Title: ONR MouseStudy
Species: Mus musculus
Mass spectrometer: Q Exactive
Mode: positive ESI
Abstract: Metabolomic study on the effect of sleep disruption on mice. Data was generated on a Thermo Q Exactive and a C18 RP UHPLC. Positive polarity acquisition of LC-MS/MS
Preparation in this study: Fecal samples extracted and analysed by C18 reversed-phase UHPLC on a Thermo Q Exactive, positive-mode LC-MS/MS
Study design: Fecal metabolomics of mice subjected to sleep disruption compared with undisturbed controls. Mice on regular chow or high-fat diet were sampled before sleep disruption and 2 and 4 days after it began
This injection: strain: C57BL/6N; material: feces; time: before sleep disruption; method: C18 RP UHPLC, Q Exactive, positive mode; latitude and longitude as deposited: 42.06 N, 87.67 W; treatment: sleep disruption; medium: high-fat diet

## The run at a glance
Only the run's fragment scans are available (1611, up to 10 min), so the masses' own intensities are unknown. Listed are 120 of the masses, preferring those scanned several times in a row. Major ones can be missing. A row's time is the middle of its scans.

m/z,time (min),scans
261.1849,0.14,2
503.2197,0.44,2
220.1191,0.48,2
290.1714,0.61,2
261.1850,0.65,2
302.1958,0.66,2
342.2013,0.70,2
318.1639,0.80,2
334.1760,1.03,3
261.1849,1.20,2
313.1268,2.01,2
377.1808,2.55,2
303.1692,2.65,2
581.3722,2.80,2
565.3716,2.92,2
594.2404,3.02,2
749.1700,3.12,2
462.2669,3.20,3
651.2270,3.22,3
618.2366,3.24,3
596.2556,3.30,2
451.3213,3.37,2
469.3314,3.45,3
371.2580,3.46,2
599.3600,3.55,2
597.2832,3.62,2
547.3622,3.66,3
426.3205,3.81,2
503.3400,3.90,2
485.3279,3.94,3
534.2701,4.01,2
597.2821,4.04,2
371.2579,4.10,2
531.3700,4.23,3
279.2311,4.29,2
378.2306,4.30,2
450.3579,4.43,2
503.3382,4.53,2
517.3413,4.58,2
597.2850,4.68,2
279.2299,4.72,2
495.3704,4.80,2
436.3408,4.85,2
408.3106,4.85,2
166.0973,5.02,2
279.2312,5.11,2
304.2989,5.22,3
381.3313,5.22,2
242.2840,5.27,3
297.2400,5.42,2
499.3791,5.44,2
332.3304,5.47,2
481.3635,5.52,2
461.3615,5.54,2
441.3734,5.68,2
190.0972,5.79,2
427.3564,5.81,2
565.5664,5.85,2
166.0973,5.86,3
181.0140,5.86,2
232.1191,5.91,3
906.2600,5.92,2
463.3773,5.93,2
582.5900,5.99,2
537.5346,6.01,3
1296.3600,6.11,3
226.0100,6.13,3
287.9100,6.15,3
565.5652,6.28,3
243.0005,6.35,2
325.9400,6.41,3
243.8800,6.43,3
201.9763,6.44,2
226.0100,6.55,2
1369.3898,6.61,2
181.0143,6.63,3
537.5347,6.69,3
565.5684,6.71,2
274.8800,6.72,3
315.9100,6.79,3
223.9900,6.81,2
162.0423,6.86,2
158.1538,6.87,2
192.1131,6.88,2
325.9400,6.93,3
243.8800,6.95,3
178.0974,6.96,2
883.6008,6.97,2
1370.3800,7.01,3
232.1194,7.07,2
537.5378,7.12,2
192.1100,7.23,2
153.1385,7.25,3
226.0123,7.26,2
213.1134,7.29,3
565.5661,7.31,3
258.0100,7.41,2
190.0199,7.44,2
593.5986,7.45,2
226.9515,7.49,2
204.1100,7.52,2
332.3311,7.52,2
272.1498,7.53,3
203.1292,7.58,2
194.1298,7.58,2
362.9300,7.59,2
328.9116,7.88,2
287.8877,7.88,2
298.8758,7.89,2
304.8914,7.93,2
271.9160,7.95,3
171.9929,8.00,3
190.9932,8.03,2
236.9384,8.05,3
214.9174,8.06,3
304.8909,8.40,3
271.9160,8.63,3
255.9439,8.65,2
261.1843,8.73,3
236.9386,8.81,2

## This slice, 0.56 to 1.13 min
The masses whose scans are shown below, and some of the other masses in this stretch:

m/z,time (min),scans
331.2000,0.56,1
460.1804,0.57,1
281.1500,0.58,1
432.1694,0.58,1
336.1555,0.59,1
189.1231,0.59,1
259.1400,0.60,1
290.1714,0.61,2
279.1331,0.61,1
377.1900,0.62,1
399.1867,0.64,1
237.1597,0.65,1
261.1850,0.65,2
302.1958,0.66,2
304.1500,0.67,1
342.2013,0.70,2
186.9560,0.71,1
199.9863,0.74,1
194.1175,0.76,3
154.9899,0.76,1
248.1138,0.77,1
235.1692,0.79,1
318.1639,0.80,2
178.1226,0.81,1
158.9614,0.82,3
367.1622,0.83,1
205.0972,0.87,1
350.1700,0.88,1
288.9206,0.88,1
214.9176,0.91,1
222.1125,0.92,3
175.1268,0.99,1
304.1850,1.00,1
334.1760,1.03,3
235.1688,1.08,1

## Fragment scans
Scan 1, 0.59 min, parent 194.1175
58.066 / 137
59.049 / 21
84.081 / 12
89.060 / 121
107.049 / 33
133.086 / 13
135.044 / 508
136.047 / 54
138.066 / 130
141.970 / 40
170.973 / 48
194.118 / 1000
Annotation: Composition C11H16NO2+; not identified further.
Chance of each structure for C11H16NO2 [M]+:
  (4-carboxyphenyl)methyl-trimethylazanium, C[N+](C)(C)Cc1ccc(C(=O)O)cc1, p=15%
  C[N+](C)(C)CC(=O)c1ccc(O)cc1 (in silico), p=7%
  other, p=78%
Peaks:
  194.118 C11H16NO2+ (precursor)
  135.044 C8H7O2+
  107.049 C7H7O+
  59.049 C3H7O+
  58.066 C3H8N+

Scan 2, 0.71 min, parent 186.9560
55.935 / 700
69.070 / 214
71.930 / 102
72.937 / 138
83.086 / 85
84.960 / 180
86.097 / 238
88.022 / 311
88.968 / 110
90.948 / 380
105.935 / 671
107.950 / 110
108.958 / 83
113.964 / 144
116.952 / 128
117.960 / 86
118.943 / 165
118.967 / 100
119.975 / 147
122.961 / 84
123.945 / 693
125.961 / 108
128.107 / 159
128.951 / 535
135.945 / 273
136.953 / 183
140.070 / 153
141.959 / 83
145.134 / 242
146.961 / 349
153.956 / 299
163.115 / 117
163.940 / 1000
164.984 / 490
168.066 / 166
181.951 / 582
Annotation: Likely inorganic or metal-containing ion.

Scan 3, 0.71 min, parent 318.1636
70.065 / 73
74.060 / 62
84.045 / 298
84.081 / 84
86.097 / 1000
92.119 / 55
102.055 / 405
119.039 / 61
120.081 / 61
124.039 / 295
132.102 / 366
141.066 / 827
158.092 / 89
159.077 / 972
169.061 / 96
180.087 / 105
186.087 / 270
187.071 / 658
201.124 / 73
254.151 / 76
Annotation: Tentatively Gly-Glu-Leu, CC(C)CC(NC(=O)C(CCC(=O)O)NC(=O)CN)C(=O)O or a related isomer (C13H23N3O6, [M+H]+). Likely class: Carboxylic acids and derivatives.
Chance of each structure for C13H23N3O6 [M+H]+:
  Gly-Glu-Leu, CC(C)CC(NC(=O)C(CCC(=O)O)NC(=O)CN)C(=O)O, p=33%
  Gly-Glu-Ile, CCC(C)C(NC(=O)C(CCC(=O)O)NC(=O)CN)C(=O)O, p=9%
  other, p=58%
Peaks:
  254.151 C12H20N3O3+
  201.124 C9H17N2O3+
  187.071 C7H11N2O4+
  186.087 C7H12N3O3+
  180.087 C6H14NO5+
  169.061 C7H9N2O3+
  159.077 C6H11N2O3+
  158.092 C6H12N3O2+
  141.066 C6H9N2O2+
  132.102 C6H14NO2+
  124.039 C6H6NO2+
  120.081 C8H10N+
  102.055 C4H8NO2+
  86.097 C5H12N+
  84.081 C5H10N+
  84.045 C4H6NO+
  74.060 C3H8NO+
  70.065 C4H8N+

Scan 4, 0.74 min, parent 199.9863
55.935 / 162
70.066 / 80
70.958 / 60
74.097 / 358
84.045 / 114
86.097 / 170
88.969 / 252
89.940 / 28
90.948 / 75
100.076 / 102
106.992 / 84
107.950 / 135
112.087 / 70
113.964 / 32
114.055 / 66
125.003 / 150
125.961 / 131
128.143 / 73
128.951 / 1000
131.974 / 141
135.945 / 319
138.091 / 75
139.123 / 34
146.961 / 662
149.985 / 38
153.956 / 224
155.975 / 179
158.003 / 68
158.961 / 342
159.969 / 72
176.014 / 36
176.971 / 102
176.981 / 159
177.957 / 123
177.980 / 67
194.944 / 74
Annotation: Likely inorganic or metal-containing ion.

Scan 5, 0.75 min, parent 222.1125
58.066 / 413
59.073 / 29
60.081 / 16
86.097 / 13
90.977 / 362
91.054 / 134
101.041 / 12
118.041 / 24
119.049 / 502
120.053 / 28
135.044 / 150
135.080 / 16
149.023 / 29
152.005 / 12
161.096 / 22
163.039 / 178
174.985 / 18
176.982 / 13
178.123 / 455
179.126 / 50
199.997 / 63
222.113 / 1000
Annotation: Composition C12H16NO3+; not identified further.
Chance of each structure for C12H16NO3 [M]+:
  C[N+](C)(C)CC(=O)c1ccc(C(=O)O)cc1 (in silico), p=9%
  C[N+](C)(C)C(C(=O)O)C(=O)c1ccccc1 (in silico), p=7%
  other, p=84%
Peaks:
  222.113 C12H16NO3+ (precursor)
  178.123 C11H16NO+
  163.039 C9H7O3+
  161.096 C11H13O+
  149.023 C8H5O3+
  135.044 C8H7O2+
  119.049 C8H7O+
  91.054 C7H7+
  58.066 C3H8N+

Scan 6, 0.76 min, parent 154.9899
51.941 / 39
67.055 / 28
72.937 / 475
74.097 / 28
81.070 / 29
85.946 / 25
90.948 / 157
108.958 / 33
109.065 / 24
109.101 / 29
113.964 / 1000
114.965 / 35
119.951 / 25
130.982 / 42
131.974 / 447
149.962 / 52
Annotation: Likely inorganic or metal-containing ion.

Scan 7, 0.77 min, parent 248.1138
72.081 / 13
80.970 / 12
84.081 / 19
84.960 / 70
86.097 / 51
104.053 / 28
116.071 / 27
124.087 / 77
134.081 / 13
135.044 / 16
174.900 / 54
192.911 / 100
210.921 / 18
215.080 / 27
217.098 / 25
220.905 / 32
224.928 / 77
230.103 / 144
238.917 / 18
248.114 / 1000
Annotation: Ion formula probably C11H14N5O2+. A better scan would help confirm this.

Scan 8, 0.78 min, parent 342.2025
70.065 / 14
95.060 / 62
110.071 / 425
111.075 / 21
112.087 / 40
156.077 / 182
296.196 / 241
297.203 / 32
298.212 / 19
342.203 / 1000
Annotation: Ion C16H28N3O5+, likely [M+H]+ of C16H27N3O5; structure open. Likely class: Carboxylic acids and derivatives.
Chance of each structure for C16H27N3O5 [M+H]+:
  O=C(CC(O)CCCCCCCO)NC(Cc1cnc[nH]1)C(=O)O (in silico), p=16%
  other, p=84%
Peaks:
  342.203 C16H28N3O5+ (precursor)
  298.212 C15H28N3O3+
  296.196 C15H26N3O3+
  156.077 C6H10N3O2+
  112.087 C5H10N3+
  110.071 C5H8N3+
  95.060 C5H7N2+

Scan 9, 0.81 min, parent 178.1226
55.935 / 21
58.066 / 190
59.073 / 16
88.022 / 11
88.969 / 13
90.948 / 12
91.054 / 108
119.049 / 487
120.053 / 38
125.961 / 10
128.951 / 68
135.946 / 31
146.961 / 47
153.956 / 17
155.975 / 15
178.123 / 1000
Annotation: Tentatively trimethyl(phenacyl)azanium, C[N+](C)(C)CC(=O)c1ccccc1 or a related isomer (C11H16NO, [M]+).
Chance of each structure for C11H16NO [M]+:
  trimethyl(phenacyl)azanium, C[N+](C)(C)CC(=O)c1ccccc1, p=22%
  other, p=78%
Peaks:
  178.123 C11H16NO+ (precursor)
  119.049 C8H7O+
  91.054 C7H7+
  58.066 C3H8N+

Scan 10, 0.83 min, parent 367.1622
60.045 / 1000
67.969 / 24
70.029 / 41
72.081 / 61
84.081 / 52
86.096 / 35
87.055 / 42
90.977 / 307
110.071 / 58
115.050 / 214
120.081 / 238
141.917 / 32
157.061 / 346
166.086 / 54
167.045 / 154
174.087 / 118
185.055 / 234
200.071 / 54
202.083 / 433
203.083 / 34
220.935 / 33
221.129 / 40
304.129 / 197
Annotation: Tentatively Ser-Asn-Phe, NC(=O)CC(NC(=O)C(N)CO)C(=O)NC(Cc1ccccc1)C(=O)O or a related isomer (C16H22N4O6, [M+H]+). Likely class: Polypeptides.
Peaks:
  304.129 C15H18N3O4+
  221.129 C12H17N2O2+
  202.083 C7H12N3O4+
  200.071 C12H10NO2+
  185.055 C7H9N2O4+
  174.087 C6H12N3O3+
  167.045 C7H7N2O3+
  166.086 C9H12NO2+
  157.061 C6H9N2O3+
  120.081 C8H10N+
  115.050 C4H7N2O2+
  110.071 C5H8N3+
  87.055 C3H7N2O+
  84.081 C5H10N+
  72.081 C4H10N+
  70.029 C3H4NO+
  60.045 C2H6NO+

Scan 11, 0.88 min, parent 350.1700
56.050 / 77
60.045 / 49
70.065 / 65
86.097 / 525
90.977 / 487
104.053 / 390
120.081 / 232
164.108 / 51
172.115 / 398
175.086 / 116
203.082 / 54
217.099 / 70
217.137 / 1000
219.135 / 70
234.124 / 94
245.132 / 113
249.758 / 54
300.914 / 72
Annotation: Ion formula probably C15H25N3NaO5+. This ion alone may not settle the call. Some main peaks are unassigned, so the spectrum may be mixed.

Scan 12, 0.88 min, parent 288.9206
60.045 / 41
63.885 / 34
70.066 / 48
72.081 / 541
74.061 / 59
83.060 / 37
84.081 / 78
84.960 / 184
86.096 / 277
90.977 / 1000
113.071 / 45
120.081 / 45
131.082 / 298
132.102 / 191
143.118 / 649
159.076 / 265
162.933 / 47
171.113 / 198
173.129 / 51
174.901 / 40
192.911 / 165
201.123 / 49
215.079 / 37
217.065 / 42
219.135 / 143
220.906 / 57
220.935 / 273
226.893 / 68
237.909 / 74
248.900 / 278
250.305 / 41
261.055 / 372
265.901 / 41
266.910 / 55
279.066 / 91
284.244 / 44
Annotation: Likely inorganic or metal-containing ion. A better scan would help confirm this.

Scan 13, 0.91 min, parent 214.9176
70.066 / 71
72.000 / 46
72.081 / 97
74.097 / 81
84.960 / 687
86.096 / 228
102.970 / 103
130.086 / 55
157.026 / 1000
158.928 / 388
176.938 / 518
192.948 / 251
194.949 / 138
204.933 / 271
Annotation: Likely inorganic or metal-containing ion.

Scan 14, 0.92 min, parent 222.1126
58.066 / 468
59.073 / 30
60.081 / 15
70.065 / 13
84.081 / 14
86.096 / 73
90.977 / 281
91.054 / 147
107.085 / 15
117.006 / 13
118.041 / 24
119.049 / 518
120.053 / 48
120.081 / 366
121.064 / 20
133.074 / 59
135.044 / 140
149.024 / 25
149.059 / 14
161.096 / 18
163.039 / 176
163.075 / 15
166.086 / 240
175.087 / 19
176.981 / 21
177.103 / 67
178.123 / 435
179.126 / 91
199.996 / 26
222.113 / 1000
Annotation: Ion C12H16NO3+, likely [M+H]+ of C12H15NO3; structure open.
Peaks:
  222.113 C12H16NO3+ (precursor)
  178.123 C11H16NO+
  166.086 C9H12NO2+
  163.039 C9H7O3+
  149.024 C8H5O3+
  135.044 C8H7O2+
  120.081 C8H10N+
  119.049 C8H7O+
  91.054 C7H7+
  86.096 C5H12N+
  58.066 C3H8N+

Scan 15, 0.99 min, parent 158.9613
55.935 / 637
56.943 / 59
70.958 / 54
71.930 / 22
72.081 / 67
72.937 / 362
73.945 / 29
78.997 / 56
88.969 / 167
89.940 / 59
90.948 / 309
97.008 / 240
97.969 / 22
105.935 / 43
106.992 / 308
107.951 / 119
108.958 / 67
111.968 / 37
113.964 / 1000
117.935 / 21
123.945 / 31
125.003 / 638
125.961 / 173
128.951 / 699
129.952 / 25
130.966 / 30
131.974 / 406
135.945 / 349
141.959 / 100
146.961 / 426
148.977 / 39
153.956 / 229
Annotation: Likely salt cluster ion.

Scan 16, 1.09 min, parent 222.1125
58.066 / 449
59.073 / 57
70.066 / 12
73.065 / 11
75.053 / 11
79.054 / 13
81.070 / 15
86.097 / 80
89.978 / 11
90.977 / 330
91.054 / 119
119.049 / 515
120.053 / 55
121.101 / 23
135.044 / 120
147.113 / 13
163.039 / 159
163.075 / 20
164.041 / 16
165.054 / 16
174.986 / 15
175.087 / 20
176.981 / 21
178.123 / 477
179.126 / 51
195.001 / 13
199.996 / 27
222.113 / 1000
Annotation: Composition C12H16NO3+; not identified further.
Chance of each structure for C12H16NO3 [M]+:
  C[N+](C)(C)CC(=O)c1ccc(C(=O)O)cc1 (in silico), p=9%
  C[N+](C)(C)C(C(=O)O)C(=O)c1ccccc1 (in silico), p=7%
  other, p=84%
Peaks:
  222.113 C12H16NO3+ (precursor)
  178.123 C11H16NO+
  163.039 C9H7O3+
  135.044 C8H7O2+
  121.101 C9H13+
  119.049 C8H7O+
  91.054 C7H7+
  86.097 C5H12N+
  58.066 C3H8N+

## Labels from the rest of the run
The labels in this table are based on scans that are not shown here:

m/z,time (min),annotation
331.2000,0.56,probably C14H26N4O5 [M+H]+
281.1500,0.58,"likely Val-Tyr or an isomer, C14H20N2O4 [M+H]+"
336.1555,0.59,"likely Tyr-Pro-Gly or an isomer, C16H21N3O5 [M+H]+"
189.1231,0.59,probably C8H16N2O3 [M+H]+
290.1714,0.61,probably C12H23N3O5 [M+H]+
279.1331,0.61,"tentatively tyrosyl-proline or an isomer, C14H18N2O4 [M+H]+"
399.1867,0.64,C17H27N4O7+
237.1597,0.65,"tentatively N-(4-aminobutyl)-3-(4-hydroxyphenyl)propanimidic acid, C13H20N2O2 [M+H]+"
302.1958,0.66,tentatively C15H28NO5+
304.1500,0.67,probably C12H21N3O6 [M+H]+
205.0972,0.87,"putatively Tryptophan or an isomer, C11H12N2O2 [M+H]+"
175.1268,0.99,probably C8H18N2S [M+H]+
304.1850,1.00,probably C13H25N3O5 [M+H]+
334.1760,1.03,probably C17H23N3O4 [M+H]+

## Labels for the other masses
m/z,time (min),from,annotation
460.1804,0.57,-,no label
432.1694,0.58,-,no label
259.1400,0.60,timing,probably [M+Na]+ of the molecule that gives 237.1597 (C13H20N2O2)
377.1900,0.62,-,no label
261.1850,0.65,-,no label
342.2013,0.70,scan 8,probably C16H27N3O5 [M+H]+
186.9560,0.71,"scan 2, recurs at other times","probably an inorganic or metal-containing ion (perhaps background, or a peak's tail)"
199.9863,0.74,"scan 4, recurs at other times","probably an inorganic or metal-containing ion (perhaps background, or a peak's tail)"
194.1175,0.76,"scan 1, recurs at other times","C11H16NO2+ (perhaps background, or a peak's tail)"
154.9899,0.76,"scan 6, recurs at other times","probably an inorganic or metal-containing ion (perhaps background, or a peak's tail)"
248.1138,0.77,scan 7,tentatively C11H14N5O2+
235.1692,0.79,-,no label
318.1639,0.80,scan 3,"tentatively Gly-Glu-Leu or an isomer, C13H23N3O6 [M+H]+"
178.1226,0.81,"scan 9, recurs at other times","tentatively trimethyl(phenacyl)azanium or an isomer, C11H16NO [M]+ (perhaps background, or a peak's tail)"
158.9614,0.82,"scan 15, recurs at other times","probably a salt cluster ion (perhaps background, or a peak's tail)"
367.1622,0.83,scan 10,"tentatively Ser-Asn-Phe or an isomer, C16H22N4O6 [M+H]+"
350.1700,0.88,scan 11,tentatively C15H25N3NaO5+ (the spectrum may be mixed)
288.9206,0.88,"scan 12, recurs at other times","probably an inorganic or metal-containing ion (perhaps background, or a peak's tail)"
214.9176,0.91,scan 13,probably an inorganic or metal-containing ion
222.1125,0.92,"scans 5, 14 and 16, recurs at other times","probably C12H15NO3 [M+H]+ (perhaps background, or a peak's tail)"
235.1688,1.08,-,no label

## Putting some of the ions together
- At 0.65 min, 2 masses probably come from one molecule, tentatively N-(4-aminobutyl)-3-(4-hydroxyphenyl)propanimidic acid (C13H20N2O2): 237.1597 [M+H]+ and 259.1400 [M+Na]+.